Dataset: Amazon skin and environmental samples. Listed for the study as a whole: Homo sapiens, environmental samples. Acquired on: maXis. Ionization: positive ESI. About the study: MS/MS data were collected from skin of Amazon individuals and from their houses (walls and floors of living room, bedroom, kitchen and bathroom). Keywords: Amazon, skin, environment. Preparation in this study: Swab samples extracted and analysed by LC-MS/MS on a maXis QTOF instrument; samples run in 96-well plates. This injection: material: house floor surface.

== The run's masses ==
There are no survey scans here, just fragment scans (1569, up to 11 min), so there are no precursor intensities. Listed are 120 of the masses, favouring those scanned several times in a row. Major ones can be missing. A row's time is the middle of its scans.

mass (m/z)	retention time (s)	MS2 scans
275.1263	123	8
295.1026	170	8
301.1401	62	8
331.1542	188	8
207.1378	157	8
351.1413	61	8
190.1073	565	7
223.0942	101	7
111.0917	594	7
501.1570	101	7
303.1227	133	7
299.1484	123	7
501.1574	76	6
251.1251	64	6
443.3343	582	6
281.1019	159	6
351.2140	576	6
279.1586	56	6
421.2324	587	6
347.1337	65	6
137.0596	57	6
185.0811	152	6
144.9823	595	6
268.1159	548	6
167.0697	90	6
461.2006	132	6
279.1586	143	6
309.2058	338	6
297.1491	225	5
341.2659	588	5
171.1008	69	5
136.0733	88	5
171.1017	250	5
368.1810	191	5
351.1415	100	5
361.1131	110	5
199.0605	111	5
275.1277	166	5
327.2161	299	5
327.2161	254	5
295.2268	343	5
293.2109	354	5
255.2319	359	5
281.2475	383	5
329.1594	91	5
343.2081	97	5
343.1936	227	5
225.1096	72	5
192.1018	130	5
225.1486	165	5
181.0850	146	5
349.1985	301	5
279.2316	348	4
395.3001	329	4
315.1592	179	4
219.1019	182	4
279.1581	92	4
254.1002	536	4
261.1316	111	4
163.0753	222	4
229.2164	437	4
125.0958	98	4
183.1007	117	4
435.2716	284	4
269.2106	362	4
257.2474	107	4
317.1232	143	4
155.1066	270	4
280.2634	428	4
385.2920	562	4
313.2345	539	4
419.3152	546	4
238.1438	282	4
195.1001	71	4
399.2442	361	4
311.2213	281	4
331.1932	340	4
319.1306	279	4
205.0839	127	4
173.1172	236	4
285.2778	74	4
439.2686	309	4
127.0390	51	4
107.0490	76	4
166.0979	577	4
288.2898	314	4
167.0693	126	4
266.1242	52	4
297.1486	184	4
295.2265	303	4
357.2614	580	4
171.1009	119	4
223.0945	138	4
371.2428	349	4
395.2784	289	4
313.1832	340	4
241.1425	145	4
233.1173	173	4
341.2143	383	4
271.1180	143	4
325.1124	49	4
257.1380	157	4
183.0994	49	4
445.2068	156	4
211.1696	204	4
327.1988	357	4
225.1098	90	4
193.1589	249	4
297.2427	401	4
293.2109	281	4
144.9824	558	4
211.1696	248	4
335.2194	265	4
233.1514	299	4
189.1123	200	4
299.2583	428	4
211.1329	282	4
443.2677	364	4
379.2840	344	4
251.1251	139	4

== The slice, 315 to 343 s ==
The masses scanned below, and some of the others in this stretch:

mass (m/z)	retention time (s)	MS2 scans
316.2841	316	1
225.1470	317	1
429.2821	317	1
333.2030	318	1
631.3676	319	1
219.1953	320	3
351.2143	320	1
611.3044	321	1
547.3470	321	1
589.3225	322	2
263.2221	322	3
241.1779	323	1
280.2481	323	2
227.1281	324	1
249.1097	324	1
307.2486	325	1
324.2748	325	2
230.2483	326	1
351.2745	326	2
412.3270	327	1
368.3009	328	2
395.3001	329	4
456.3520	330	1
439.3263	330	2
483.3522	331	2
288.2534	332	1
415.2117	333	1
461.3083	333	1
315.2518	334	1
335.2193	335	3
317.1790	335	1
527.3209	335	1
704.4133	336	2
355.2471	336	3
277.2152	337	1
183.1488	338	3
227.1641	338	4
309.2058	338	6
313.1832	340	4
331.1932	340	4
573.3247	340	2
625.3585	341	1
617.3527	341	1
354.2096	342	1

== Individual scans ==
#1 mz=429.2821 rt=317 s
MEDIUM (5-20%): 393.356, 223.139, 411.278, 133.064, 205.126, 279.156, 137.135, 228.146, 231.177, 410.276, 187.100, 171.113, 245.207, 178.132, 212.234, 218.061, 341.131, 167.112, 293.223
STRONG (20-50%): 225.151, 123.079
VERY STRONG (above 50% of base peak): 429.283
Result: Tentative composition C21H42NaO7+. Another ion of the same compound would help confirm this. Some main peaks are unassigned, so the spectrum may be mixed.

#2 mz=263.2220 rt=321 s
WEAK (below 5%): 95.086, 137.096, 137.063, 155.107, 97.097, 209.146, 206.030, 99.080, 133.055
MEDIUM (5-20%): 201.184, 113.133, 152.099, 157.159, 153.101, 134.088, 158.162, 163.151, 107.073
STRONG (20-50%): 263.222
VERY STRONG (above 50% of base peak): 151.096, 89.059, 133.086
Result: Ion C14H31O4+, likely [M+H]+ of C14H30O4; structure open.
Fragment ions:
  95.086 C7H11+
  99.080 C6H11O+
  113.133 C8H17+
  137.096 C9H13O+
  151.096 C6H15O4+
  157.159 C10H21O+
  201.184 C12H25O2+ (loss of C2H6O2)
  263.222 C14H31O4+ precursor
Candidates for C14H30O4 [M+H]+, with the chance of each:
  2-[2-(2-octoxyethoxy)ethoxy]ethanol, CCCCCCCCOCCOCCOCCO: 50%
  2-[2-[2-(2-ethylhexoxy)ethoxy]ethoxy]ethanol, CCCCC(CC)COCCOCCOCCO: 4%
  other: 46%

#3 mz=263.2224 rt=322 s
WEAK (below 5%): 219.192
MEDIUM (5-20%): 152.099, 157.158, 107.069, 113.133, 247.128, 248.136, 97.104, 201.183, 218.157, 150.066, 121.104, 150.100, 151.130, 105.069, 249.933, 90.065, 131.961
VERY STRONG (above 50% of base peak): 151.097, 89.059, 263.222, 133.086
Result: Ion C14H31O4+, likely [M+H]+ of C14H30O4; structure open.
Fragment ions:
  105.069 C8H9+
  107.069 C4H11O3+
  113.133 C8H17+
  151.097 C6H15O4+
  157.158 C10H21O+
  263.222 C14H31O4+ precursor
Candidates for C14H30O4 [M+H]+, with the chance of each:
  2-[2-(2-octoxyethoxy)ethoxy]ethanol, CCCCCCCCOCCOCCOCCO: 50%
  2-[2-[2-(2-ethylhexoxy)ethoxy]ethoxy]ethanol, CCCCC(CC)COCCOCCOCCO: 4%
  other: 46%

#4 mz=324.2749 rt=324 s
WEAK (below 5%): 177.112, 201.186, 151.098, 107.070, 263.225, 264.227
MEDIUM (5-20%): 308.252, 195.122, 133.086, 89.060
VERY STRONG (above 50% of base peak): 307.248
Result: Ion C16H38NO5+, likely [M+NH4]+ of C16H34O5; structure open. Likely class: Organooxygen compounds.
Fragment ions:
  89.060 C4H9O2+
  133.086 C6H13O3+
  177.112 C8H17O4+
  195.122 C8H19O5+
  307.248 C16H35O5+ (loss of NH3)
Candidates for C16H34O5 [M+NH4]+, with the chance of each:
  CCCCCCCCOCCOCCOCCOCCO: 47%
  2-[2-[2-[2-(6-methylheptoxy)ethoxy]ethoxy]ethoxy]ethanol, CC(C)CCCCCOCCOCCOCCOCCO: 11%
  2-[2-[2-[2-(5-methylheptoxy)ethoxy]ethoxy]ethoxy]ethanol, CCC(C)CCCCOCCOCCOCCOCCO: 9%
  2-[2-[2-[2-(3-methylheptoxy)ethoxy]ethoxy]ethoxy]ethanol, CCCCC(C)CCOCCOCCOCCOCCO: 6%
  other: 27%

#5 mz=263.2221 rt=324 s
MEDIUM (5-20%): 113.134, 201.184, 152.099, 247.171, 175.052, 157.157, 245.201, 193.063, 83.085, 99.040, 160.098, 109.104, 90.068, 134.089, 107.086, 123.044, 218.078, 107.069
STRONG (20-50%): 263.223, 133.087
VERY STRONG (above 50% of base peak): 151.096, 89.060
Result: Ion C14H31O4+, likely [M+H]+ of C14H30O4; structure open. Likely class: Organooxygen compounds.
Fragment ions:
  83.085 C6H11+
  107.069 C4H11O3+
  107.086 C8H11+
  151.096 C6H15O4+
  201.184 C12H25O2+ (loss of C2H6O2)
  263.223 C14H31O4+ precursor
Candidates for C14H30O4 [M+H]+, with the chance of each:
  2-[2-(2-octoxyethoxy)ethoxy]ethanol, CCCCCCCCOCCOCCOCCO: 50%
  2-[2-[2-(2-ethylhexoxy)ethoxy]ethoxy]ethanol, CCCCC(CC)COCCOCCOCCO: 4%
  other: 46%

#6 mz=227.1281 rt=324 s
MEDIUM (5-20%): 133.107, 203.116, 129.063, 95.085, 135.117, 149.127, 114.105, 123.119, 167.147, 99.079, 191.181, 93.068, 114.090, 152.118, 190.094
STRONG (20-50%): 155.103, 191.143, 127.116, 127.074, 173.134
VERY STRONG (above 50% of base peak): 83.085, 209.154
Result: The ion is C12H19O4+. Some main peaks are unassigned, so the spectrum may be mixed.

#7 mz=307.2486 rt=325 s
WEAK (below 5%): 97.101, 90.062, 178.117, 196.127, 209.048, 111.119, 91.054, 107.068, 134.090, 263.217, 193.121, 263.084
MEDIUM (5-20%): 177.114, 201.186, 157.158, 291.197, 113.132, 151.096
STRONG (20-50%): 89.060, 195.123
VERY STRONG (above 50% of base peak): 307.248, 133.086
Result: Comes out with scan 4, and the two masses fit one molecule, C16H34O5, as [M+NH4]+ there and [M+H]+ here. So this ion is probably C16H35O5+.
Fragment ions:
  89.060 C4H9O2+
  91.054 C7H7+
  97.101 C7H13+
  113.132 C8H17+
  133.086 C6H13O3+
  151.096 C6H15O4+
  157.158 C10H21O+
  195.123 C8H19O5+
  201.186 C12H25O2+
  307.248 C16H35O5+ precursor

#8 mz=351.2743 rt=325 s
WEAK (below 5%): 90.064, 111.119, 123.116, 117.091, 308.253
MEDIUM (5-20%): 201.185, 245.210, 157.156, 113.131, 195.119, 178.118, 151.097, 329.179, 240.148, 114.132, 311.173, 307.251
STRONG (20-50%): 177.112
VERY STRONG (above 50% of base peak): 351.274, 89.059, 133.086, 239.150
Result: Ion C18H39O6+, likely [M+H]+ of C18H38O6; structure open. Likely class: Organooxygen compounds.
Fragment ions:
  89.059 C4H9O2+
  113.131 C8H17+
  117.091 C6H13O2+
  123.116 C9H15+
  133.086 C6H13O3+
  151.097 C6H15O4+
  177.112 C8H17O4+
  201.185 C12H25O2+
  239.150 C10H23O6+
  245.210 C14H29O3+
  351.274 C18H39O6+ precursor
Candidates for C18H38O6 [M+H]+, with the chance of each:
  3,6,9,12,15-Pentaoxatricosan-1-ol, CCCCCCCCOCCOCCOCCOCCOCCO: 27%
  other: 73%

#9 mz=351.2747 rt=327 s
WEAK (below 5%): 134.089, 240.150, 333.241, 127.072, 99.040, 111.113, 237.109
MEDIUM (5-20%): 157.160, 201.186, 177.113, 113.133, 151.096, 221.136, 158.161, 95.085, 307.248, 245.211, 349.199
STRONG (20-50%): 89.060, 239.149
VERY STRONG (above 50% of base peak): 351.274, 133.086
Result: Ion C18H39O6+, likely [M+H]+ of C18H38O6; structure open. Likely class: Organooxygen compounds.
Fragment ions:
  89.060 C4H9O2+
  95.085 C7H11+
  113.133 C8H17+
  133.086 C6H13O3+
  151.096 C6H15O4+
  177.113 C8H17O4+
  201.186 C12H25O2+
  239.149 C10H23O6+
  245.211 C14H29O3+
  307.248 C16H35O5+ (loss of C2H4O)
  351.274 C18H39O6+ precursor
Candidates for C18H38O6 [M+H]+, with the chance of each:
  3,6,9,12,15-Pentaoxatricosan-1-ol, CCCCCCCCOCCOCCOCCOCCOCCO: 27%
  other: 73%

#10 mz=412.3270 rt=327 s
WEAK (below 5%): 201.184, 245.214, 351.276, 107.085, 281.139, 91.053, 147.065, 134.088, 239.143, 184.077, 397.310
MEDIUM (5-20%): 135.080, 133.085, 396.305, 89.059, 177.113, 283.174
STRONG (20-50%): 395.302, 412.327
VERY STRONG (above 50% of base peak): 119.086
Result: Ion C20H46NO7+, likely [M+NH4]+ of C20H42O7; structure open.
Fragment ions:
  89.059 C4H9O2+
  119.086 C9H11+
  135.080 C9H11O+
  177.113 C8H17O4+
  201.184 C12H25O2+
  283.174 C12H27O7+
  395.302 C20H43O7+ (loss of NH3)
  412.327 C20H46NO7+ precursor
Candidates for C20H42O7 [M+NH4]+, with the chance of each:
  CCCCCCCCOCCOCCOCCOCCOCCOCCO: 47%
  other: 53%

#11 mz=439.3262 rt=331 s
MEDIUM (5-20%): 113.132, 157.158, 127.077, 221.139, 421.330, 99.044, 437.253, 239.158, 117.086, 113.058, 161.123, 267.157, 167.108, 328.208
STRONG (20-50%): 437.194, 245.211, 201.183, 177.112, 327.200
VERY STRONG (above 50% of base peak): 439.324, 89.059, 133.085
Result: The ion is C22H47O8+. This scan alone may not settle the call.

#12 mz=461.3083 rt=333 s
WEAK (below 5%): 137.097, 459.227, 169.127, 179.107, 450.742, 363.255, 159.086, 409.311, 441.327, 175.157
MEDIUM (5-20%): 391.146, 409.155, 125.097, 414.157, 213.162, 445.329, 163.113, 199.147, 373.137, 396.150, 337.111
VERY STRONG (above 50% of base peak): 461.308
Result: Tentative composition C22H46NaO8+. Another ion of the same compound would help confirm this.

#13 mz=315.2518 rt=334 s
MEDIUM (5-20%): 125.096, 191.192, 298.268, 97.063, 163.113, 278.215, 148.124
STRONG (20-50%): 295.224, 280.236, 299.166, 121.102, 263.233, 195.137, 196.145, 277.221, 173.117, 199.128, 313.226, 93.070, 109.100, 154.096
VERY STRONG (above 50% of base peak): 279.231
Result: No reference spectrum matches. No confident formula. Precursor loses 2 H2O to 279.231. Low-mass fragments fit 125.096 C8H13O+, 93.070 C7H9+.

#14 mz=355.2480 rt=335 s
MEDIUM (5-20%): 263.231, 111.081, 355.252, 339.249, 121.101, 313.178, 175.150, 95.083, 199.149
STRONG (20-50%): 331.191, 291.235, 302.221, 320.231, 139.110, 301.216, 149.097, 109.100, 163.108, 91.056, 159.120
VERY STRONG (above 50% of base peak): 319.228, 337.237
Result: The ion is C20H35O5+. Some main peaks are unassigned, so the spectrum may be mixed.

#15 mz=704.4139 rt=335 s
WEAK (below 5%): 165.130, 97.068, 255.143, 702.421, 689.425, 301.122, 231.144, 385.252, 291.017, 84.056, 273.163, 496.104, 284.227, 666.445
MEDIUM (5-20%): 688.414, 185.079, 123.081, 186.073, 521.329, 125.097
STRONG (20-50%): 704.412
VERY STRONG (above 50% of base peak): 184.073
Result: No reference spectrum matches. No confident formula. Low-mass fragments fit 125.097 C8H13O+, 123.081 C8H11O+.

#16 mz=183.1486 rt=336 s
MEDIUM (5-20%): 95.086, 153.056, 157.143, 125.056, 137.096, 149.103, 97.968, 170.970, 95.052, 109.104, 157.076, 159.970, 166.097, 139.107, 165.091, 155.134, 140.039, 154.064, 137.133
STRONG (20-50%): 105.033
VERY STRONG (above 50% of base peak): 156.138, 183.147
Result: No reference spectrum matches. No confident formula. Precursor loses HCN to 156.138. Low-mass fragments fit 137.133 C10H17+, 95.086 C7H11+.

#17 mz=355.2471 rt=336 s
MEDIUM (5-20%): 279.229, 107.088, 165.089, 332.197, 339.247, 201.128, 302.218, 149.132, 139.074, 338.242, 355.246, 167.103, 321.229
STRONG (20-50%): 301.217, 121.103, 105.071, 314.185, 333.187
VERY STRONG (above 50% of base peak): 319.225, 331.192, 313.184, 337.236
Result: Tentative composition C20H35O5+. Some main peaks are unassigned, so the spectrum may be mixed.

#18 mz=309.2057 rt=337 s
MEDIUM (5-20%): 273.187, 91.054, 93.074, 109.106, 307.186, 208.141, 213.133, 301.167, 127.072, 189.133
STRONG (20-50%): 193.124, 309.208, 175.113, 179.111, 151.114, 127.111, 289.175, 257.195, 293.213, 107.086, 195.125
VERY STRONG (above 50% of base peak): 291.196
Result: Tentative composition C18H29O4+. Some main peaks are unassigned, so the spectrum may be mixed.

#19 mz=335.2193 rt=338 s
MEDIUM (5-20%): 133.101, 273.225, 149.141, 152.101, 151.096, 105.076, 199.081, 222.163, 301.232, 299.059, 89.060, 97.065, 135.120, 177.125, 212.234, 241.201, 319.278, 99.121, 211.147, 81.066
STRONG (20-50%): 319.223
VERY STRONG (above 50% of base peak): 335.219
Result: Tentative composition C18H32NaO4+.

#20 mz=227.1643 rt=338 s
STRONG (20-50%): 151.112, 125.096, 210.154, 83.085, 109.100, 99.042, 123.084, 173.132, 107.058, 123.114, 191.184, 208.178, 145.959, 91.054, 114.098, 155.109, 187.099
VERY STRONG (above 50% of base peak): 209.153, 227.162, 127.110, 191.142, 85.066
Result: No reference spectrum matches. No confident formula. Precursor loses H2O to 209.153, 2 H2O to 191.142, 3 H2O to 173.132. Low-mass fragments fit 83.085 C6H11+.

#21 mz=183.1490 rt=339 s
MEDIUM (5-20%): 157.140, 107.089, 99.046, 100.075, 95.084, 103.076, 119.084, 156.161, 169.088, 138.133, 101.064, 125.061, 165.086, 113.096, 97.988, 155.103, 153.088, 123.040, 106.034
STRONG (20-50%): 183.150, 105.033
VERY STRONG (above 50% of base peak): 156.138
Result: Ion C10H19N2O+, likely [M+H]+ of C10H18N2O; structure open.
Fragment ions:
  100.075 C5H10NO+ (loss of C5H9N)
  113.096 C7H13O+ (loss of C3H6N2)
  156.138 C9H18NO+ (loss of HCN)
  183.150 C10H19N2O+ precursor

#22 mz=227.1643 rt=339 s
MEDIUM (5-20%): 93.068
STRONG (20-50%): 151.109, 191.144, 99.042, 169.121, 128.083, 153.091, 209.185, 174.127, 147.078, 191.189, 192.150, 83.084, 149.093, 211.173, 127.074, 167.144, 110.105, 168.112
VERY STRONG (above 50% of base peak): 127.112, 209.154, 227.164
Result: The ion is C13H23O3+.

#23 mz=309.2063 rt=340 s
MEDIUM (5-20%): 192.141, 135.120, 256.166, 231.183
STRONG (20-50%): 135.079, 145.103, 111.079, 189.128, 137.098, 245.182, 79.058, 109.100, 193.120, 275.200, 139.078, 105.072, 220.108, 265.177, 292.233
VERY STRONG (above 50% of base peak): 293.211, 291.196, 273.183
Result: The ion is C18H29O4+. This scan alone may not settle the call.

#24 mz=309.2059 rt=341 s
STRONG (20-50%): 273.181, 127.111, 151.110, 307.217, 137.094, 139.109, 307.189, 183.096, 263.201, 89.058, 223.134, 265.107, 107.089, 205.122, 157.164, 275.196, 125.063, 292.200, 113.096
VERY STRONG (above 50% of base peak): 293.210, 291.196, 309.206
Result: The ion is C18H29O4+. Some main peaks are unassigned, so the spectrum may be mixed.

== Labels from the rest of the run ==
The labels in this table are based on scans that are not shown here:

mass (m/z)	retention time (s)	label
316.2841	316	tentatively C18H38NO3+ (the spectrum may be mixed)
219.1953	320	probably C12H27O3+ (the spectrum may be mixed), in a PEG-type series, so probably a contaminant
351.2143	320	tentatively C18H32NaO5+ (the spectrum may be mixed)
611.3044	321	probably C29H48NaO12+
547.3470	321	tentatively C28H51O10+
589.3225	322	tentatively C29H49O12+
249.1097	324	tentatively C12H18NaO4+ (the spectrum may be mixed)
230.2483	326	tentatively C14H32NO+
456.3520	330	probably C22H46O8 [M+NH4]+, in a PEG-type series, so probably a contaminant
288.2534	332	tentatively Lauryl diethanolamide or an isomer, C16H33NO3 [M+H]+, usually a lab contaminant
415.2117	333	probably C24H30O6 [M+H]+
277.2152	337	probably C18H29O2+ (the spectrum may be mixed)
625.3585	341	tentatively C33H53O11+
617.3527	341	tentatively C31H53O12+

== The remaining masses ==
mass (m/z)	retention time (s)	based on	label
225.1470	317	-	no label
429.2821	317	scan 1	tentatively C21H42NaO7+ (the spectrum may be mixed)
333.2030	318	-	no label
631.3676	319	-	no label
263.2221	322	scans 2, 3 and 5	probably C14H30O4 [M+H]+, in a PEG-type series, so probably a contaminant
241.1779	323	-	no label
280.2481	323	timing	probably [M+NH4]+ of the molecule that gives 263.2221 (C14H30O4), in a PEG-type series, so probably a contaminant
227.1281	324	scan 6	probably C12H19O4+ (the spectrum may be mixed)
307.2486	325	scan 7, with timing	probably [M+H]+ of the molecule that gives 324.2748 (C16H34O5), in a PEG-type series, so probably a contaminant
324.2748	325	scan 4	probably C16H34O5 [M+NH4]+, in a PEG-type series, so probably a contaminant
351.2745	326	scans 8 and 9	probably C18H38O6 [M+H]+, in a PEG-type series, so probably a contaminant
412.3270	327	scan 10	probably C20H42O7 [M+NH4]+, in a PEG-type series, so probably a contaminant
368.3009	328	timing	probably [M+NH4]+ of the molecule that gives 351.2745 (C18H38O6), in a PEG-type series, so probably a contaminant
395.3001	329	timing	probably [M+H]+ of the molecule that gives 412.3270 (C20H42O7), in a PEG-type series, so probably a contaminant
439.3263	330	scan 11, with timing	probably [M+H]+ of the molecule that gives 456.3520 (C22H46O8), in a PEG-type series, so probably a contaminant
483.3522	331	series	probably a PEG-type polymer or detergent, in a series with steps of C2H4O
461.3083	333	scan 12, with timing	probably [M+Na]+ of the molecule that gives 456.3520 (C22H46O8), in a PEG-type series, so probably a contaminant
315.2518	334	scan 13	no label
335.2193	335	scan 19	tentatively C18H32NaO4+
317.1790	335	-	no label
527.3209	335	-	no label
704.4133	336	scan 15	no label
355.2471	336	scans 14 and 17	probably C20H35O5+ (the spectrum may be mixed)
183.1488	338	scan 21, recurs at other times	probably C10H18N2O [M+H]+ (perhaps background, or a peak's tail)
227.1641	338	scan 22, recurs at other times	probably C13H23O3+ (perhaps background, or a peak's tail)
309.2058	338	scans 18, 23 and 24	tentatively C18H29O4+ (the spectrum may be mixed)
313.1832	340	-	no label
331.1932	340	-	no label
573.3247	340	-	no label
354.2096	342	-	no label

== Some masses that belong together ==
- At 322 s, 2 masses probably come from one molecule, C14H30O4, in a PEG-type series, so probably a contaminant: 263.2221 [M+H]+ and 280.2481 [M+NH4]+.
- At 325 s, 2 masses probably come from one molecule, C16H34O5, in a PEG-type series, so probably a contaminant: 324.2748 [M+NH4]+ and 307.2486 [M+H]+.
- At 326 s, 2 masses probably come from one molecule, C18H38O6, in a PEG-type series, so probably a contaminant: 351.2745 [M+H]+ and 368.3009 [M+NH4]+.
- At 327 s, 2 masses probably come from one molecule, C20H42O7, in a PEG-type series, so probably a contaminant: 412.3270 [M+NH4]+ and 395.3001 [M+H]+.
- At 330 s, 3 masses probably come from one molecule, C22H46O8, in a PEG-type series, so probably a contaminant: 456.3520 [M+NH4]+, 439.3263 [M+H]+ and 461.3083 [M+Na]+.